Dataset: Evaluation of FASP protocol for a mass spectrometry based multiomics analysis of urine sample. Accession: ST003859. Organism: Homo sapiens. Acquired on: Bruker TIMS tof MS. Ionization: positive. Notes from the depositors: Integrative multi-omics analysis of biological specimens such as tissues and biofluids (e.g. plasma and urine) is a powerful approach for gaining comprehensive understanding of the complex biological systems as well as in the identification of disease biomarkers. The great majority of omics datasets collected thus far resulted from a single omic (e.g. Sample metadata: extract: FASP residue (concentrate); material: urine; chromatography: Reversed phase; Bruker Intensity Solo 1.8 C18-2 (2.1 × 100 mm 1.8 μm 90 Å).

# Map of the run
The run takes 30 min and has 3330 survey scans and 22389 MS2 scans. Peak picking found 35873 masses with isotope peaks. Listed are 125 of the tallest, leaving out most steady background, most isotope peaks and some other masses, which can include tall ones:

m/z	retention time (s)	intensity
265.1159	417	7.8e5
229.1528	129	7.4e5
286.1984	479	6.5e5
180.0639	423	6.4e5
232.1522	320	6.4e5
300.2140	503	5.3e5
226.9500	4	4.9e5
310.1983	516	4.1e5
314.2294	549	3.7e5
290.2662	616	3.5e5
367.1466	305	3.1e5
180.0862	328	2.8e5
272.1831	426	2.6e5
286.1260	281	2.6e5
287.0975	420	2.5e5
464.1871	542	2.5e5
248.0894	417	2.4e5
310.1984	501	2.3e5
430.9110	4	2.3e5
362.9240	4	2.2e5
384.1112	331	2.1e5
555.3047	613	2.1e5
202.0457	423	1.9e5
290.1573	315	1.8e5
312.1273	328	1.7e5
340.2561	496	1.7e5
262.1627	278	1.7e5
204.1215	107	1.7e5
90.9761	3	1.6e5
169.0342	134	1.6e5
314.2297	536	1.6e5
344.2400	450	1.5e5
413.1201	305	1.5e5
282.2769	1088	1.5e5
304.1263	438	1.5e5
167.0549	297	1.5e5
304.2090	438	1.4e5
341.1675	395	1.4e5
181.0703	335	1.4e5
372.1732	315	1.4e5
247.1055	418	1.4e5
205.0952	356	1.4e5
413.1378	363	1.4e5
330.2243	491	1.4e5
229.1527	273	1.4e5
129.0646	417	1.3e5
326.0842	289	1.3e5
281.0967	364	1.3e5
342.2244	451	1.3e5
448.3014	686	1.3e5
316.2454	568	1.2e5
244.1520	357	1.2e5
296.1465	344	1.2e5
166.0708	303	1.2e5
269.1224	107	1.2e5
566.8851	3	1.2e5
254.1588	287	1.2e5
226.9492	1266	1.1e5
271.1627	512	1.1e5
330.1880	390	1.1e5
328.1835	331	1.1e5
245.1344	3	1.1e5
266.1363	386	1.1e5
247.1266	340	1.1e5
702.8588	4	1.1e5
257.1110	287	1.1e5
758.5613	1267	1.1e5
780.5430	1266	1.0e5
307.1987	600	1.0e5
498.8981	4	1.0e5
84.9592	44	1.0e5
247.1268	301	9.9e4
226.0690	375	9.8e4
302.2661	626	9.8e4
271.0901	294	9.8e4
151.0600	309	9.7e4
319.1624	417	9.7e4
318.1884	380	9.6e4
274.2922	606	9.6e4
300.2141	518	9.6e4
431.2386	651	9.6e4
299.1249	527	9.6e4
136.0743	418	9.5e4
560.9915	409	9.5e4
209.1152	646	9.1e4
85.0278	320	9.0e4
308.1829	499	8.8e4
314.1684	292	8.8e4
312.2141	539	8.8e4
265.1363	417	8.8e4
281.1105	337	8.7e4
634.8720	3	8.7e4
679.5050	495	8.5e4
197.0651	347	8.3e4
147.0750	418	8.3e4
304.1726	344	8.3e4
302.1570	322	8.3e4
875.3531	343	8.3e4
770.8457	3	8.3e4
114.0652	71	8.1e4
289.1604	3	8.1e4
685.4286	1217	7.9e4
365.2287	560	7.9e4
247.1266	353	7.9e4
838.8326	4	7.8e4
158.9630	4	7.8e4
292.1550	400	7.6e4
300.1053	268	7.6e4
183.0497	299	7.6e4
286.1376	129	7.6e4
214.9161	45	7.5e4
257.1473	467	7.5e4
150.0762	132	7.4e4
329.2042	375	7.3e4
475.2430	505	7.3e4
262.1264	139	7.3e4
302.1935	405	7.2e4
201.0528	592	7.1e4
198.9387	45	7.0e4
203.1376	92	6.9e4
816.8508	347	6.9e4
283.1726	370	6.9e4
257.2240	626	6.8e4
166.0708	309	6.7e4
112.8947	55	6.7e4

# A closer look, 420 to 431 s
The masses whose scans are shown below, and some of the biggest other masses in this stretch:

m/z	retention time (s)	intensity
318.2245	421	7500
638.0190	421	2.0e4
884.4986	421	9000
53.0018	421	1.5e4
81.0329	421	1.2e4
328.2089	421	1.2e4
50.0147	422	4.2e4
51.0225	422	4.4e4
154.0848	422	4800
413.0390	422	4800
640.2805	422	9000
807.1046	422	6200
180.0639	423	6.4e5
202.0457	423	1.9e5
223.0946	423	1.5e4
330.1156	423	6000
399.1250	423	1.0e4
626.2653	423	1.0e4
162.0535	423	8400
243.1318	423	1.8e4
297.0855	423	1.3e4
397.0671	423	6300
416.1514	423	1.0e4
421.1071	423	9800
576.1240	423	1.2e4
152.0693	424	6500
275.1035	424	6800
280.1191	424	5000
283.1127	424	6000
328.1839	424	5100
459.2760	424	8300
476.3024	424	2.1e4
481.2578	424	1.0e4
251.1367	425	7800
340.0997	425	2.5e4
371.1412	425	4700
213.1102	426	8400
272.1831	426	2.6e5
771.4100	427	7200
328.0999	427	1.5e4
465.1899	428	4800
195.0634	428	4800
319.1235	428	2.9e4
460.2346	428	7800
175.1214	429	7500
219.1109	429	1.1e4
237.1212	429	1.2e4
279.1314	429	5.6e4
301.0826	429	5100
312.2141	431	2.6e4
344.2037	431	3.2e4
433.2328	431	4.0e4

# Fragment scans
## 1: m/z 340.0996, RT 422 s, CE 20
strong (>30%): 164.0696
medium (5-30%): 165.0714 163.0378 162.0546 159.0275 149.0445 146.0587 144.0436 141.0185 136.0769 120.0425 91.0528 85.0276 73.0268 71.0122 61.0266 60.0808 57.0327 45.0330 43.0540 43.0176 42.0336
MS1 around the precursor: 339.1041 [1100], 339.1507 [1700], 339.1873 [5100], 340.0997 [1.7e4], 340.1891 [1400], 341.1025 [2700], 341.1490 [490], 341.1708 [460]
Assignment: Likely formula C15H17NO8 ([M+H]+, ion C15H18NO8+).
Structure candidates for C15H17NO8 [M+H]+, most likely first: 6-Hydroxy-5-methoxyindole glucuronide, COc1cc2cc[nH]c2cc1OC1OC(C(=O)O)C(O)C(O)C1O (0.08); C=CC(=O)Nc1ccc(OC2OC(C(=O)O)C(O)C(O)C2O)cc1 (0.06); not listed (0.86)
Annotated peaks: m/z 42.0336 C2H4N+; m/z 43.0176 C2H3O+; m/z 43.0540 C3H7+; m/z 45.0330 C2H5O+; m/z 57.0327 C3H5O+; m/z 60.0808 C3H10N+; m/z 71.0122 C3H3O2+; m/z 85.0276 C4H5O2+; m/z 91.0528 C7H7+; m/z 120.0425 C7H6NO+; m/z 144.0436 C9H6NO+; m/z 146.0587 C9H8NO+; m/z 159.0275 C6H7O5+; m/z 162.0546 C9H8NO2+; m/z 163.0378 C9H7O3+; m/z 164.0696 C9H10NO2+

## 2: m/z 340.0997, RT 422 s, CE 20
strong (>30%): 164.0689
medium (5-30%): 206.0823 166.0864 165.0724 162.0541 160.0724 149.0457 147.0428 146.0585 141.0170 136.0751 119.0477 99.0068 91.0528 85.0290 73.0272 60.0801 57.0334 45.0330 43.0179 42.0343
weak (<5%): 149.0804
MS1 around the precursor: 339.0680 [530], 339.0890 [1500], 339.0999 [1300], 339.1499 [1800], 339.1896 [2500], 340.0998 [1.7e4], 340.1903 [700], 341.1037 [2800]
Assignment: Likely formula C15H17NO8 ([M+H]+, ion C15H18NO8+).
Annotated peaks: m/z 42.0343 C2H4N+; m/z 43.0179 C2H3O+; m/z 45.0330 C2H5O+; m/z 57.0334 C3H5O+; m/z 60.0801 C3H10N+; m/z 73.0272 C3H5O2+; m/z 91.0528 C7H7+; m/z 99.0068 C4H3O3+; m/z 119.0477 C8H7O+; m/z 136.0751 C8H10NO+; m/z 141.0170 C6H5O4+; m/z 146.0585 C9H8NO+; m/z 147.0428 C9H7O2+; m/z 149.0457 C8H7NO2+•; m/z 149.0804 C6H13O4+; m/z 162.0541 C9H8NO2+; m/z 164.0689 C9H10NO2+

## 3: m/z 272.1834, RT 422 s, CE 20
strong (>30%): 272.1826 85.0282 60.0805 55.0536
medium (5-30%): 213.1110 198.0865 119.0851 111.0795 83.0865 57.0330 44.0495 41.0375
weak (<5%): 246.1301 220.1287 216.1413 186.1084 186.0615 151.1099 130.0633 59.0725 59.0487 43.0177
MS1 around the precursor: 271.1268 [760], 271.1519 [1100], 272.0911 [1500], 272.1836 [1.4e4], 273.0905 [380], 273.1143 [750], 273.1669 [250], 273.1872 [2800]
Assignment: Level 3: CAR 7:1 | C14H25NO4 | [M+H]+.
Annotated peaks: m/z 41.0375 C3H5+; m/z 43.0177 C2H3O+; m/z 44.0495 C2H6N+; m/z 55.0536 C4H7+; m/z 57.0330 C3H5O+; m/z 60.0805 C3H10N+; m/z 85.0282 C4H5O2+; m/z 111.0795 C7H11O+; m/z 119.0851 C9H11+; m/z 130.0633 C9H8N+; m/z 213.1110 C11H17O4+ (C3H9N lost); m/z 272.1826 C14H26NO4+ (precursor)

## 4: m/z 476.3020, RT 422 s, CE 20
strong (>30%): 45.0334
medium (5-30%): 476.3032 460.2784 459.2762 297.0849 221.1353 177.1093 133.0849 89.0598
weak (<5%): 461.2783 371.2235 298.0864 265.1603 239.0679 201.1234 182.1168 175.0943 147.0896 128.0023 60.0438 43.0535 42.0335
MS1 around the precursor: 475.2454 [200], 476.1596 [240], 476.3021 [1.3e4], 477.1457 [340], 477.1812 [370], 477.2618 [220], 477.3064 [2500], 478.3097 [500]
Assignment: Tentatively decaethylene glycol, OCCOCCOCCOCCOCCOCCOCCOCCOCCOCCO (C20H42O11, [M+NH4]+).
Structure candidates for C20H42O11 [M+NH4]+, most likely first: decaethylene glycol, OCCOCCOCCOCCOCCOCCOCCOCCOCCOCCO (0.63); not listed (0.37)
Annotated peaks: m/z 45.0334 C2H5O+; m/z 89.0598 C4H9O2+; m/z 133.0849 C6H13O3+; m/z 175.0943 C8H15O4+; m/z 459.2762 C20H43O11+ (NH3 lost); m/z 476.3032 C20H46NO11+ (precursor)

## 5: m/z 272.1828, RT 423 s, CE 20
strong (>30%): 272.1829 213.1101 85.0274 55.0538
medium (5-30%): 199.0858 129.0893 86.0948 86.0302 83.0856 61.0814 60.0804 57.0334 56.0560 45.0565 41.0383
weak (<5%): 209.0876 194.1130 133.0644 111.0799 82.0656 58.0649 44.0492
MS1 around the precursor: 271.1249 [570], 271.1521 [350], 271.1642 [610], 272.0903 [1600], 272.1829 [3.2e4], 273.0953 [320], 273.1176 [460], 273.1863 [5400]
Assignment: Lipid: CAR 7:1 (C14H25NO4, [M+H]+). Double-bond position and branching are not determined.
Annotated peaks: m/z 41.0383 C3H5+; m/z 44.0492 C2H6N+; m/z 55.0538 C4H7+; m/z 57.0334 C3H5O+; m/z 58.0649 C3H8N+; m/z 60.0804 C3H10N+; m/z 83.0856 C6H11+; m/z 85.0274 C4H5O2+; m/z 86.0948 C5H12N+; m/z 111.0799 C7H11O+; m/z 129.0893 C7H13O2+; m/z 133.0644 C9H9O+; m/z 213.1101 C11H17O4+ (C3H9N lost); m/z 272.1829 C14H26NO4+ (precursor)

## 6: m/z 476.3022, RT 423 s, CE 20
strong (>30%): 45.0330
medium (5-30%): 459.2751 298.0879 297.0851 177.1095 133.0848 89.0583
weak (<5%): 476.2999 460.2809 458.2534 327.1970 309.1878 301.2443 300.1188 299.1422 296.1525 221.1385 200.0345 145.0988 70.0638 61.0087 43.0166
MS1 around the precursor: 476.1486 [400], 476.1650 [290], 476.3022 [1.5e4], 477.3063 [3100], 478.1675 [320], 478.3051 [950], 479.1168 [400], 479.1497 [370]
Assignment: [M+NH4]+ of C20H42O11; probably decaethylene glycol, OCCOCCOCCOCCOCCOCCOCCOCCOCCOCCO or a near isomer.
Structure candidates for C20H42O11 [M+NH4]+, most likely first: decaethylene glycol, OCCOCCOCCOCCOCCOCCOCCOCCOCCOCCO (0.37); not listed (0.63)
Annotated peaks: m/z 43.0166 C2H3O+; m/z 45.0330 C2H5O+; m/z 89.0583 C4H9O2+; m/z 133.0848 C6H13O3+; m/z 459.2751 C20H43O11+ (NH3 lost); m/z 476.2999 C20H46NO11+ (precursor)

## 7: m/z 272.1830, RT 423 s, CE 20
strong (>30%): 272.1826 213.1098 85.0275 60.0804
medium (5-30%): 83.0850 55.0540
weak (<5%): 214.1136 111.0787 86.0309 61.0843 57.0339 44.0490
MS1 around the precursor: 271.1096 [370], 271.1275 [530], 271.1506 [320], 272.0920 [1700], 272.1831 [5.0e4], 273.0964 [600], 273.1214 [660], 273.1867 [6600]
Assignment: Level 3: CAR 7:1 | C14H25NO4 | [M+H]+. The chain is known only by its carbons and double bonds.
Annotated peaks: m/z 55.0540 C4H7+; m/z 60.0804 C3H10N+; m/z 83.0850 C6H11+; m/z 85.0275 C4H5O2+; m/z 213.1098 C11H17O4+ (C3H9N lost); m/z 272.1826 C14H26NO4+ (precursor)

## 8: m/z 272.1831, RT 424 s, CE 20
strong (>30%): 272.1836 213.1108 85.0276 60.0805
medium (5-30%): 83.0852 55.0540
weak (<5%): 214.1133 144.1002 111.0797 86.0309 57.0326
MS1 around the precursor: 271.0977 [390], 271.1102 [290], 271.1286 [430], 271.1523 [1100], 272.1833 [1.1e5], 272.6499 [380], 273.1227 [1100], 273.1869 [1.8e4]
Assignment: CAR 7:1, C14H25NO4, [M+H]+; acylcarnitine by its class-specific fragments. Double-bond position and branching are not determined.
Annotated peaks: m/z 55.0540 C4H7+; m/z 60.0805 C3H10N+; m/z 83.0852 C6H11+; m/z 85.0276 C4H5O2+; m/z 213.1108 C11H17O4+ (C3H9N lost); m/z 272.1836 C14H26NO4+ (precursor)

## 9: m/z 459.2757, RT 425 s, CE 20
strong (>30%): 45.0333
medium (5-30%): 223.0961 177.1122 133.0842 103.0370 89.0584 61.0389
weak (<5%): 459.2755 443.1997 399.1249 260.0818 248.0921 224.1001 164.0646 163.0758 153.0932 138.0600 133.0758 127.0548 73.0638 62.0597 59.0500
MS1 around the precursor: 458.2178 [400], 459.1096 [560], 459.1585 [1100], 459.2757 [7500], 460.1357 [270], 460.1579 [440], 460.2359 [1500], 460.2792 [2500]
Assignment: Appears at about the same time as scan 6, and together they fit one molecule, C20H42O11, as [M+NH4]+ there and [M+H]+ here. [M+H]+ of C20H42O11; a weak lead is decaethylene glycol, OCCOCCOCCOCCOCCOCCOCCOCCOCCOCCO or something close to it.
Structure candidates for C20H42O11 [M+H]+, most likely first: decaethylene glycol, OCCOCCOCCOCCOCCOCCOCCOCCOCCOCCO (0.34); not listed (0.66)
Annotated peaks: m/z 45.0333 C2H5O+; m/z 89.0584 C4H9O2+; m/z 133.0842 C6H13O3+; m/z 459.2755 C20H43O11+ (precursor)

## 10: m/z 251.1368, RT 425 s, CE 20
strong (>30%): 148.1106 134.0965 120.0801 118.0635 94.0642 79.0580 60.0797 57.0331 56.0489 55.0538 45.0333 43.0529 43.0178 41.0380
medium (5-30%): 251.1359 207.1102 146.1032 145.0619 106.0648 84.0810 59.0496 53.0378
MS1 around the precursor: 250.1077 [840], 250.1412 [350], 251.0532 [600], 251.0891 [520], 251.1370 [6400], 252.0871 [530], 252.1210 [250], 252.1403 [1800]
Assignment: [M+H]+ of C13H18N2O3; a weak lead is COc1cc(C=CC(=O)NCCCN)ccc1O or something close to it. This scan alone may not settle the call.
Structure candidates for C13H18N2O3 [M+H]+, most likely first: COc1cc(C=CC(=O)NCCCN)ccc1O (0.34); not listed (0.66)
Annotated peaks: m/z 41.0380 C3H5+; m/z 43.0178 C2H3O+; m/z 43.0529 C3H7+; m/z 45.0333 C2H5O+; m/z 53.0378 C4H5+; m/z 55.0538 C4H7+; m/z 56.0489 C3H6N+; m/z 57.0331 C3H5O+; m/z 59.0496 C3H7O+; m/z 60.0797 C3H10N+; m/z 84.0810 C5H10N+; m/z 94.0642 C6H8N+; m/z 106.0648 C7H8N+; m/z 118.0635 C8H8N+; m/z 120.0801 C8H10N+; m/z 148.1106 C10H14N+; m/z 251.1359 C13H19N2O3+ (precursor)

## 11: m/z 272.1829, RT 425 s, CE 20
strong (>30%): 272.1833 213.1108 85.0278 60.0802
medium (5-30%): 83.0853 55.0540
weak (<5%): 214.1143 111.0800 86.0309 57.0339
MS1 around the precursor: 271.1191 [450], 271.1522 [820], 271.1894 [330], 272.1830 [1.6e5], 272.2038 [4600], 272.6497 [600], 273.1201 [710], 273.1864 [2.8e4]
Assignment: Lipid: CAR 7:1 (C14H25NO4, [M+H]+). Double-bond position and branching are not determined.
Annotated peaks: m/z 55.0540 C4H7+; m/z 60.0802 C3H10N+; m/z 83.0853 C6H11+; m/z 85.0278 C4H5O2+; m/z 213.1108 C11H17O4+ (C3H9N lost); m/z 272.1833 C14H26NO4+ (precursor)

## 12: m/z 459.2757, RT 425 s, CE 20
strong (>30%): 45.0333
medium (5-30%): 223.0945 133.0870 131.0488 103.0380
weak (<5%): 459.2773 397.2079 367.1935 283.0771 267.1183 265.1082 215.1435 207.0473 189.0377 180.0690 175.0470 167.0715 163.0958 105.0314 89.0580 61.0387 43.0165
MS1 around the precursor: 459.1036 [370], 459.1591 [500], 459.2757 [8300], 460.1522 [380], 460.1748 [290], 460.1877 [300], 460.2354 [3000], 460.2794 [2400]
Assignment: Appears at about the same time as scan 6, and together they fit one molecule, C20H42O11, as [M+NH4]+ there and [M+H]+ here. [M+H]+ of C20H42O11; probably decaethylene glycol, OCCOCCOCCOCCOCCOCCOCCOCCOCCOCCO or a near isomer. Class: Organooxygen compounds.
Structure candidates for C20H42O11 [M+H]+, most likely first: decaethylene glycol, OCCOCCOCCOCCOCCOCCOCCOCCOCCOCCO (0.49); not listed (0.51)
Annotated peaks: m/z 45.0333 C2H5O+; m/z 103.0380 C4H7O3+; m/z 131.0488 C9H7O+; m/z 163.0958 C7H15O4+; m/z 223.0945 C12H15O4+; m/z 459.2773 C20H43O11+ (precursor)

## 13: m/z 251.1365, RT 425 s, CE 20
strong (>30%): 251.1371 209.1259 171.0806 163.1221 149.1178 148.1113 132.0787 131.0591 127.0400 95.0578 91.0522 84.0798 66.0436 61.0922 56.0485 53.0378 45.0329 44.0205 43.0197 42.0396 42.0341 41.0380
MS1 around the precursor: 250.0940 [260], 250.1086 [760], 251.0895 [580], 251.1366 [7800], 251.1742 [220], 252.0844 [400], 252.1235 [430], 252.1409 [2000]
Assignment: Tentative composition C13H19N2O3+.

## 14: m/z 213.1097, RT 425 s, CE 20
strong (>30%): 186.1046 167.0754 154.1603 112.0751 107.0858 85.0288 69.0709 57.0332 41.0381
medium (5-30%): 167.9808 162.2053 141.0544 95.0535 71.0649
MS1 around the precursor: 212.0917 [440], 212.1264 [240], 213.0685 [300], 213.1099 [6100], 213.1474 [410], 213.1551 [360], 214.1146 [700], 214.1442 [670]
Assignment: Elutes with scan 3, whose fragments include this mass, so it may be a piece broken off in the ion source. Going by this scan only: Tentative composition C11H17O4+. This scan alone may not settle the call.

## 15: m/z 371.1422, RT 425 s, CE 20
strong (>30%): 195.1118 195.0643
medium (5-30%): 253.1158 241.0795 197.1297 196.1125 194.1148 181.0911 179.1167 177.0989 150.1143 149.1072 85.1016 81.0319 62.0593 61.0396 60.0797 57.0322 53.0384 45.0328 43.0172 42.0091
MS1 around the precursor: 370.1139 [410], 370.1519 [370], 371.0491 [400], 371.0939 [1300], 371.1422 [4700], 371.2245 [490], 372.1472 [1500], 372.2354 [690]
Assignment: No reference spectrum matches. No formula scored well. Precursor loses C6H8O6 to 195.1118. Fragments with one fitting formula: 62.0593 C2H8NO+, 53.0384 C4H5+, 45.0328 C2H5O+, 43.0172 C2H3O+.

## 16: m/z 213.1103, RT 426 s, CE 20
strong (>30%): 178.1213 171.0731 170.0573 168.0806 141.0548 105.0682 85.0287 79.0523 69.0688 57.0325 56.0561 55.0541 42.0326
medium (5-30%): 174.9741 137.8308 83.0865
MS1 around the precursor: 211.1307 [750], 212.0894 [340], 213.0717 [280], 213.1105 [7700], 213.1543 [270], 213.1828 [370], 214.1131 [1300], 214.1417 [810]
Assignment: Comes out with scan 3, which has this ion among its fragments, so it may be a piece broken off in the ion source. From this scan alone: Tentative composition C11H17O4+. This scan alone may not settle the call.

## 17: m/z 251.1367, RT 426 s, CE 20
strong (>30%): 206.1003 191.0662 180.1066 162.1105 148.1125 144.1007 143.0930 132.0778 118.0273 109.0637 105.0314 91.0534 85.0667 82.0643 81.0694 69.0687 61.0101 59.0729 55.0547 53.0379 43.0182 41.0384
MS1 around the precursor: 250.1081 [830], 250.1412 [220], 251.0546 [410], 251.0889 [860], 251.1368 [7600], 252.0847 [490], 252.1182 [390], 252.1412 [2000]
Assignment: [M+H]+ of C13H18N2O3; a weak lead is COc1cc(C=CC(=O)NCCCN)ccc1O or something close to it. This scan alone may not settle the call.
Structure candidates for C13H18N2O3 [M+H]+, most likely first: COc1cc(C=CC(=O)NCCCN)ccc1O (0.34); not listed (0.66)
Annotated peaks: m/z 41.0384 C3H5+; m/z 43.0182 C2H3O+; m/z 53.0379 C4H5+; m/z 55.0547 C4H7+; m/z 69.0687 C5H9+; m/z 81.0694 C6H9+; m/z 82.0643 C5H8N+; m/z 91.0534 C7H7+; m/z 109.0637 C7H9O+; m/z 118.0273 C7H4NO+; m/z 144.1007 C7H14NO2+; m/z 162.1105 C7H16NO3+ (C6H3N lost)

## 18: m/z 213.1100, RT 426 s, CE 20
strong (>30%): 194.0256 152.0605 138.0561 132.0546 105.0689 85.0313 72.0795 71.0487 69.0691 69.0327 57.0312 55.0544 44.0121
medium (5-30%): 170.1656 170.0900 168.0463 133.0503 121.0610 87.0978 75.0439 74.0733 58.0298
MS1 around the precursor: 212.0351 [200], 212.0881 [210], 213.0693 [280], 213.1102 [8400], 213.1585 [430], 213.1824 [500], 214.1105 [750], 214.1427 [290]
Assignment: Appears at about the same time as scan 3, which has this ion among its fragments, so it may be a piece formed before the scan. From this scan alone: Tentative composition C11H17O4+. Some main peaks are unassigned, so the spectrum may be mixed.

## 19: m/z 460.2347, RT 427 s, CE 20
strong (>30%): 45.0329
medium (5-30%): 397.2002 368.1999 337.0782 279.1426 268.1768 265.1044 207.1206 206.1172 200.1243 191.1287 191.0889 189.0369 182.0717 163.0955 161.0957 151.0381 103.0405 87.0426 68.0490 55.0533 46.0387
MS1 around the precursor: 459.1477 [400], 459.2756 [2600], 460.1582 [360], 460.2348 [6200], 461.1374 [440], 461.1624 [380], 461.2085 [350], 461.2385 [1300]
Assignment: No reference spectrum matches. No formula scored well. Fragments with one fitting formula: 163.0955 C7H15O4+, 68.0490 C4H6N+, 45.0329 C2H5O+.

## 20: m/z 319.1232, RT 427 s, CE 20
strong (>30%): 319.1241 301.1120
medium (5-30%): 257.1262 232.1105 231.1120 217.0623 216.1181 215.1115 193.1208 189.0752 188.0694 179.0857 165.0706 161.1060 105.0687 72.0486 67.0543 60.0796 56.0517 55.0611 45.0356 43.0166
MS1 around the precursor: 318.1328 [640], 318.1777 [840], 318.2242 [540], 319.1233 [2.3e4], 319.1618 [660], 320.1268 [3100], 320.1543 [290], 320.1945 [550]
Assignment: Tentative composition C14H20N2NaO5+. This ion alone may not settle the call.

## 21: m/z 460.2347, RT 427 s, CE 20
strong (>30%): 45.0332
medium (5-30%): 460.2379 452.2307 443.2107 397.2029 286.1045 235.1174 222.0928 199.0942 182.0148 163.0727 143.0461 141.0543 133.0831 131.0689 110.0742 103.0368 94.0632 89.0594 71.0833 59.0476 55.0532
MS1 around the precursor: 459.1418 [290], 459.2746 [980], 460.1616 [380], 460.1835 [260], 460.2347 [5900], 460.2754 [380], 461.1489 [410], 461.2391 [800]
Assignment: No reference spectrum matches. No formula scored well. Fragments with one fitting formula: 131.0689 C6H11O3+, 89.0594 C4H9O2+, 45.0332 C2H5O+.

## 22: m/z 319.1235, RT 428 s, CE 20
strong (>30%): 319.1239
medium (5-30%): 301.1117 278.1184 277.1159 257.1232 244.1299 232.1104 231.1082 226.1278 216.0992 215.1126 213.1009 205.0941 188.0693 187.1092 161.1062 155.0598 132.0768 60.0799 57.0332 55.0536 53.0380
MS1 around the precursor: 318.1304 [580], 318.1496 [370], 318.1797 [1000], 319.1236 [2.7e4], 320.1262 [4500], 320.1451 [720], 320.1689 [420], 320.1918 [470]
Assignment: Tentative composition C14H20N2NaO5+. This ion alone may not settle the call.
Annotated peaks: m/z 53.0380 C4H5+; m/z 55.0536 C4H7+; m/z 57.0332 C3H5O+; m/z 60.0799 C3H10N+; m/z 132.0768 C7H11NNa+; m/z 155.0598 C10H7N2+; m/z 161.1062 C10H13N2+; m/z 188.0693 C11H10NO2+; m/z 205.0941 C9H14N2NaO2+; m/z 213.1009 C13H13N2O+; m/z 231.1082 C11H16N2NaO2+ (C3H4O3 lost); m/z 244.1299 C13H19NNaO2+ (CHNO3 lost); m/z 257.1232 C13H18N2NaO2+ (CH2O3 lost); m/z 277.1159 C14H17N2O4+; m/z 319.1239 C14H20N2NaO5+ (precursor)

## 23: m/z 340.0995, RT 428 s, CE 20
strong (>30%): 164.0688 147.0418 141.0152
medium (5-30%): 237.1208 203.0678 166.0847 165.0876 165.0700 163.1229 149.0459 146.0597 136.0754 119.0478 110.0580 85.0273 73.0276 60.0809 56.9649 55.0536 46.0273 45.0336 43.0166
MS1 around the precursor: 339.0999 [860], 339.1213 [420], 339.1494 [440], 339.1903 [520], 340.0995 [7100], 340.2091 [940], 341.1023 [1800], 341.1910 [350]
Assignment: Tentative composition C15H18NO8+.
Annotated peaks: m/z 43.0166 C2H3O+; m/z 45.0336 C2H5O+; m/z 55.0536 C4H7+; m/z 60.0809 C3H10N+; m/z 73.0276 C3H5O2+; m/z 85.0273 C4H5O2+; m/z 119.0478 C8H7O+; m/z 136.0754 C8H10NO+; m/z 146.0597 C9H8NO+; m/z 149.0459 C8H7NO2+•; m/z 164.0688 C9H10NO2+; m/z 166.0847 C9H12NO2+

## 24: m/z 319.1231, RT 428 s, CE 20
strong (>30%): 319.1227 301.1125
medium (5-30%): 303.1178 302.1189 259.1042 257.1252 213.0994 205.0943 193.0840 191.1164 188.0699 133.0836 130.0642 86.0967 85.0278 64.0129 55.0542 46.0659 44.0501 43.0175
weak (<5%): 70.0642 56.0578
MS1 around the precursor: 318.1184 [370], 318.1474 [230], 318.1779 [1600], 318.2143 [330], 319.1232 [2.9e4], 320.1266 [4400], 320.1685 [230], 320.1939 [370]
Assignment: Tentative composition C14H20N2NaO5+.

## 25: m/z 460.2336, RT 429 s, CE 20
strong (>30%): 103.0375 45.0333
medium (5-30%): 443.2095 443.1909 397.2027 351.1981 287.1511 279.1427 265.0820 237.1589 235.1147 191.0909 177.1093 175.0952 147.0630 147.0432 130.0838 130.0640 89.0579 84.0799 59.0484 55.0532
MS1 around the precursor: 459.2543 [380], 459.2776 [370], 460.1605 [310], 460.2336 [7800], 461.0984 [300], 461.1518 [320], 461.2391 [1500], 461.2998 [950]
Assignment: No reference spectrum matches. No formula scored well. Fragments with one fitting formula: 130.0640 C9H8N+, 84.0799 C5H10N+, 59.0484 C3H7O+, 45.0333 C2H5O+.

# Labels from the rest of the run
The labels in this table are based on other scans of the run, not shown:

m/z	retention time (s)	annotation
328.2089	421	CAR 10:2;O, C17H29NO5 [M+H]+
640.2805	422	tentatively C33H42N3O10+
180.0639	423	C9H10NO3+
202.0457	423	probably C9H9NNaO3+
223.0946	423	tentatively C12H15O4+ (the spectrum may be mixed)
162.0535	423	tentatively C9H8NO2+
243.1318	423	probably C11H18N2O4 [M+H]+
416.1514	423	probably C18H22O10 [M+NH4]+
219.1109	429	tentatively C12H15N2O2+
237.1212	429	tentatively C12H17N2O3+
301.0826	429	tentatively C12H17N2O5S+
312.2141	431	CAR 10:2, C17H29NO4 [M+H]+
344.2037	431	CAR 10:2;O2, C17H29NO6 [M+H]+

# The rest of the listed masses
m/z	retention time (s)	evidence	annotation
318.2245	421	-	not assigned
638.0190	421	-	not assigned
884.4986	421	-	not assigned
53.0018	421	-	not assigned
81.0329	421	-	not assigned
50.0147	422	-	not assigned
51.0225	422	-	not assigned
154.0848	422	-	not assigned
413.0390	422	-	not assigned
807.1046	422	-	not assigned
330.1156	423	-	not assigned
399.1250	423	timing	probably [M+H]+ of the molecule that gives 416.1514 (C18H22O10)
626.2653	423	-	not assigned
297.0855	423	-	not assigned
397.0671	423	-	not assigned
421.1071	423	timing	probably [M+Na]+ of the molecule that gives 416.1514 (C18H22O10)
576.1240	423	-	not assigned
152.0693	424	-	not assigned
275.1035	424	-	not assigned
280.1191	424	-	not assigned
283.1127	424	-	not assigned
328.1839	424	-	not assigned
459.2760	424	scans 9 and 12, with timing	probably [M+H]+ of the molecule that gives 476.3024 (likely decaethylene glycol or an isomer), usually a lab contaminant
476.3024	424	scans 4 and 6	likely decaethylene glycol or an isomer, C20H42O11 [M+NH4]+, usually a lab contaminant
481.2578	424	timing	probably [M+Na]+ of the molecule that gives 476.3024 (likely decaethylene glycol or an isomer), usually a lab contaminant
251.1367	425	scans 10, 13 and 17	tentatively COc1cc(C=CC(=O)NCCCN)ccc1O or an isomer, C13H18N2O3 [M+H]+
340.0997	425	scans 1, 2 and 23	probably C15H17NO8 [M+H]+
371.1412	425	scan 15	not assigned
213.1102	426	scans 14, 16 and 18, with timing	C11H17O4+, probably an in-source fragment of the molecule that gives 272.1831 (CAR 7:1)
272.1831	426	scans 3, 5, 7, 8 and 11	CAR 7:1, C14H25NO4 [M+H]+
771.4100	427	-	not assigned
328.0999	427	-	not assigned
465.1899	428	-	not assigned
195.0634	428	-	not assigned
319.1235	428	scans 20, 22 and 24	tentatively C14H20N2NaO5+
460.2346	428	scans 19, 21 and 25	not assigned
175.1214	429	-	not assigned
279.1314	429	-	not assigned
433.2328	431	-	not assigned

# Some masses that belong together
- At 423 s, 3 masses probably come from one molecule, C18H22O10: 416.1514 [M+NH4]+, 399.1250 [M+H]+ and 421.1071 [M+Na]+.
- At 424 s, 3 masses probably come from one molecule, likely decaethylene glycol or an isomer (C20H42O11), usually a lab contaminant: 476.3024 [M+NH4]+, 459.2760 [M+H]+ and 481.2578 [M+Na]+.
- At 426 s, 2 masses probably come from one molecule, CAR 7:1 (C14H25NO4): 272.1831 [M+H]+ and 213.1102 fragment.